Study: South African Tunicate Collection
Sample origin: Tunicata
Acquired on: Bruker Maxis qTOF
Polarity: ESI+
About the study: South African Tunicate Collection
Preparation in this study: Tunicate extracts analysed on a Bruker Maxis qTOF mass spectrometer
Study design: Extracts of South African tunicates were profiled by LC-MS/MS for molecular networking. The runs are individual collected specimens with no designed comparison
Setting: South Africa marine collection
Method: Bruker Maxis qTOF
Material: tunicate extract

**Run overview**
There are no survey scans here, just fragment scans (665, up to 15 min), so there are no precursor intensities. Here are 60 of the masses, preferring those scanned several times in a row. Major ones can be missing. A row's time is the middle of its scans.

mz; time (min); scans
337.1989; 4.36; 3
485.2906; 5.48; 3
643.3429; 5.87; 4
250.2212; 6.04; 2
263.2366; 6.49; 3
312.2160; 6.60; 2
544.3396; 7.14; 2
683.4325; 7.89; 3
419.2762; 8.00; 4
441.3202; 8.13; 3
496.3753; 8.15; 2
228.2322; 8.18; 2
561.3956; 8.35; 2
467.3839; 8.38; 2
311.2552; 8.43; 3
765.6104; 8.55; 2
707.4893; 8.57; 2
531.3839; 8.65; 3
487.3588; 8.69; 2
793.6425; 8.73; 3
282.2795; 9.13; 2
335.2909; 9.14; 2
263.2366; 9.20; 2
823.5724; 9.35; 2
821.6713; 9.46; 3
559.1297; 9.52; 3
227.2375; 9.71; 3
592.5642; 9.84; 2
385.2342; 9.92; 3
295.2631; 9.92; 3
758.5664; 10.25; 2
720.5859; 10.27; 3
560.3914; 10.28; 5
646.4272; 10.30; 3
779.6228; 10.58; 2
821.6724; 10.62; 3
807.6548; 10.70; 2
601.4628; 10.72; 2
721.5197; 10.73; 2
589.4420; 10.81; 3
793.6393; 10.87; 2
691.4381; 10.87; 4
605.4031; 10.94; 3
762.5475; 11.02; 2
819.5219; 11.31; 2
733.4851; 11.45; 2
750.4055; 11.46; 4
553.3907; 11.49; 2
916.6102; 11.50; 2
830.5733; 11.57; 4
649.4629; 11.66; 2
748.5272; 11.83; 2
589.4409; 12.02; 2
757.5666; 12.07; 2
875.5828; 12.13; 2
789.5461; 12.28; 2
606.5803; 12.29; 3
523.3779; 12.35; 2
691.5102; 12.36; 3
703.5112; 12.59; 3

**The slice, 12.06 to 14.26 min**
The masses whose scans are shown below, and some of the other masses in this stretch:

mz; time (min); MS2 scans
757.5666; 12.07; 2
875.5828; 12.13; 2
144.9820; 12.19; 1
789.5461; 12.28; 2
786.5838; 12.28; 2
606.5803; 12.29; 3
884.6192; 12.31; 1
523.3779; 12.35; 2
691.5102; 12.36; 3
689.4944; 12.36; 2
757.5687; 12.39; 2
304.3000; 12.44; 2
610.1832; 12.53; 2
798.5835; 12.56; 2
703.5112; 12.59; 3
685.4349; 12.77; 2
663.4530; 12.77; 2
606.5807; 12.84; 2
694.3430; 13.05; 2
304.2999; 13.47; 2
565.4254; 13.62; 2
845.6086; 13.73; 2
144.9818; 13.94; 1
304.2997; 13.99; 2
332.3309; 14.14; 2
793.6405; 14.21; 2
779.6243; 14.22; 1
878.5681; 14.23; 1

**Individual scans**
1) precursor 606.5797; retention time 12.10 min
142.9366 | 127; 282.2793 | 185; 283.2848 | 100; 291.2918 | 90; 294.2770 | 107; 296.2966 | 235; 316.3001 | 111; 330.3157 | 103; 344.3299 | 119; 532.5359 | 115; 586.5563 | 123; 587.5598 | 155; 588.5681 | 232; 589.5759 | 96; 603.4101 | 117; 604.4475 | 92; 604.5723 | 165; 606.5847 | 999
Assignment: Tentatively the lipid Cer 39:2;O2 (C39H75NO3, [M+H]+).

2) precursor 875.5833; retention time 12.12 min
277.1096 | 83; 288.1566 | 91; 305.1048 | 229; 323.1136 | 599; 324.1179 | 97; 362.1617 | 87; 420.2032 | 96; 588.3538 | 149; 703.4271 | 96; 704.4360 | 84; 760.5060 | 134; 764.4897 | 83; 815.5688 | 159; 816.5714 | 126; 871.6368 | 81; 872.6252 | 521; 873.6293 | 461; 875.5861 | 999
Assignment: Tentative composition C48H84NaO12+. Estimated probability 0.57.
Peak assignments: 277.1096 C15H17O5+ | 305.1048 C16H17O6+ | 323.1136 C16H19O7+ | 875.5861 precursor

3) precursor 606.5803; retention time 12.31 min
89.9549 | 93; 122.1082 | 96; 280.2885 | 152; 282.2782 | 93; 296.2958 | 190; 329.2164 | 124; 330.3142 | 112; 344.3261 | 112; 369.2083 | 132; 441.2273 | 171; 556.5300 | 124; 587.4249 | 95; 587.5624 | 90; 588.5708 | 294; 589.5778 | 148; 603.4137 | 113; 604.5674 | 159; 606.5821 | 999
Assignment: Tentatively the lipid Cer 39:2;O2 (C39H75NO3, [M+H]+).

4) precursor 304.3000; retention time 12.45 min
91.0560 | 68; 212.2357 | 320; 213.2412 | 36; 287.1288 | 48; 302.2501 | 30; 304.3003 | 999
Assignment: Composition C21H38N+; not identified further. This scan alone may not settle the call.

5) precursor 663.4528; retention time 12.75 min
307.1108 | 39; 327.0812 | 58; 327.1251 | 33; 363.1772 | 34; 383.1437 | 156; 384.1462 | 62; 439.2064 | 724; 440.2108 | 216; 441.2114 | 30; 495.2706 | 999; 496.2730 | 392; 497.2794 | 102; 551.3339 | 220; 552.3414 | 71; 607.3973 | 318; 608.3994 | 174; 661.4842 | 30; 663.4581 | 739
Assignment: Putatively Tris(2,4-di-tert-butylphenyl)phosphate (C42H63O4P, [M+H]+): CC(C)(C)c1ccc(OP(=O)(Oc2ccc(C(C)(C)C)cc2C(C)(C)C)Oc2ccc(C(C)(C)C)cc2C(C)(C)C)c(C(C)(C)C)c1.
Peak assignments: 383.1437 C22H24O4P+ | 439.2064 C26H32O4P+ | 495.2706 C30H40O4P+ | 551.3339 C34H48O4P+ | 607.3973 C38H56O4P+ (C4H8 lost) | 663.4581 precursor

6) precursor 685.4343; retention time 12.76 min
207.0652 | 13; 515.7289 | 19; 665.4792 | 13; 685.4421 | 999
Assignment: Elutes with scan 5, and the two masses fit one molecule, C42H63O4P, as [M+H]+ there and [M+Na]+ here. That would make the ion C42H63NaO4P+.

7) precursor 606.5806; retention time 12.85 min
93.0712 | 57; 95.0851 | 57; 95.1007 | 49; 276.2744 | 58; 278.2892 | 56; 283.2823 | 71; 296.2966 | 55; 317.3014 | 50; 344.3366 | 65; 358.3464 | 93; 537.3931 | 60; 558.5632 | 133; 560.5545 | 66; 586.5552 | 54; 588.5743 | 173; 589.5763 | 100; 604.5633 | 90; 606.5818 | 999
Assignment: Tentatively the lipid Cer 39:2;O2 (C39H75NO3, [M+H]+).

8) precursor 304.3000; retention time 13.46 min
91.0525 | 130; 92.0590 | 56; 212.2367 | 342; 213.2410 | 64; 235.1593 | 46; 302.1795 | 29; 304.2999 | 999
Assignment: Composition C21H38N+; not identified further. This scan alone may not settle the call. Estimated probability 0.98.
Peak assignments: 212.2367 C14H30N+ (C7H8 lost) | 304.2999 precursor

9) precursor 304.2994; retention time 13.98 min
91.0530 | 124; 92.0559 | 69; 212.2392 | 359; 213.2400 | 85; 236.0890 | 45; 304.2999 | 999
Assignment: Composition C21H38N+; not identified further. Estimated probability 0.98. Class: Benzene and substituted derivatives. This scan alone may not settle the call.
Peak assignments: 212.2392 C14H30N+ (C7H8 lost) | 304.2999 precursor

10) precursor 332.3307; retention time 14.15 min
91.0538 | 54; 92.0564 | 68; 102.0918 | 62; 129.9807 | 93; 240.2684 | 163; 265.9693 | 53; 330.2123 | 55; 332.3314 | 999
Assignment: [M]+ of C23H42N; a weak lead is Benzyl-dimethyl-tetradecylammonium, CCCCCCCCCCCCCC[N+](C)(C)Cc1ccccc1 or something close to it.

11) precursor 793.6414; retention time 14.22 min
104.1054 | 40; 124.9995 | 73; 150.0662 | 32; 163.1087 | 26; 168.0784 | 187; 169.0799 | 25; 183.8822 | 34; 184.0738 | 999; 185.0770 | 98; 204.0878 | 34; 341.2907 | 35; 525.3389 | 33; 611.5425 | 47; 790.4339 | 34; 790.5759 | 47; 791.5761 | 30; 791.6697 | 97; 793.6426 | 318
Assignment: Tentative composition C43H90N2O8P+. Estimated probability 0.65.
Peak assignments: 168.0784 C5H15NO3P+ | 184.0738 C5H15NO4P+ | 611.5425 C41H71O3+ | 793.6426 precursor

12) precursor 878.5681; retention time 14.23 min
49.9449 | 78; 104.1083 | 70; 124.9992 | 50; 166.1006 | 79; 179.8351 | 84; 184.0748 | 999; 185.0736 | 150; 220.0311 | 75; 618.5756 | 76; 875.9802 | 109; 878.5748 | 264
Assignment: [M+H]+ of PC 44:12, C52H80NO8P (rule-based lipid annotation).
Peak assignments: 104.1083 C5H14NO+ | 124.9992 C2H6O4P+ | 878.5748 precursor

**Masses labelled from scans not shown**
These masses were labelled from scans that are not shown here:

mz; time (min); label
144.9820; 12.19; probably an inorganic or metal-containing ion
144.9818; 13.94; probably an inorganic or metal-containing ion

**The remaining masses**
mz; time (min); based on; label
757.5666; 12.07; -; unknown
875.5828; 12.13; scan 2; tentatively C48H84NaO12+
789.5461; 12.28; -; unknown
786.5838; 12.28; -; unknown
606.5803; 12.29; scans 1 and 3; tentatively Cer 39:2;O2, C39H75NO3 [M+H]+
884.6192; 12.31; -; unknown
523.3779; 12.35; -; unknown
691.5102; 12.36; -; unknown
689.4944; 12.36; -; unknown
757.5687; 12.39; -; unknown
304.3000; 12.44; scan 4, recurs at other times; probably C21H38N+ (perhaps background, or a peak's tail)
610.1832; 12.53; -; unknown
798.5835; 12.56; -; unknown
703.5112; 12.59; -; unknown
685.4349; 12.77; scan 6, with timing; probably [M+Na]+ of the molecule that gives 663.4530 (putatively Tris(2,4-di-tert-butylphenyl)phosphate), usually a lab contaminant
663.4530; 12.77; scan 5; putatively Tris(2,4-di-tert-butylphenyl)phosphate, C42H63O4P [M+H]+, usually a lab contaminant
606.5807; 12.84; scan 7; tentatively Cer 39:2;O2, C39H75NO3 [M+H]+
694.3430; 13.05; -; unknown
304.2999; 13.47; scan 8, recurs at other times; probably C21H38N+ (perhaps background, or a peak's tail)
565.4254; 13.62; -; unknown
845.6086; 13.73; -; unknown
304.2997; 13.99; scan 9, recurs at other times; probably C21H38N+ (perhaps background, or a peak's tail)
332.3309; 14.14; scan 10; tentatively Benzyl-dimethyl-tetradecylammonium or an isomer, C23H42N [M]+, usually a lab contaminant
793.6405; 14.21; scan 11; tentatively C43H90N2O8P+
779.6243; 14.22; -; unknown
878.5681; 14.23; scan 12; PC 44:12, C52H80NO8P [M+H]+

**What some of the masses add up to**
- At 12.77 min, 2 masses probably come from one molecule, putatively Tris(2,4-di-tert-butylphenyl)phosphate (C42H63O4P), usually a lab contaminant: 663.4530 [M+H]+ and 685.4349 [M+Na]+.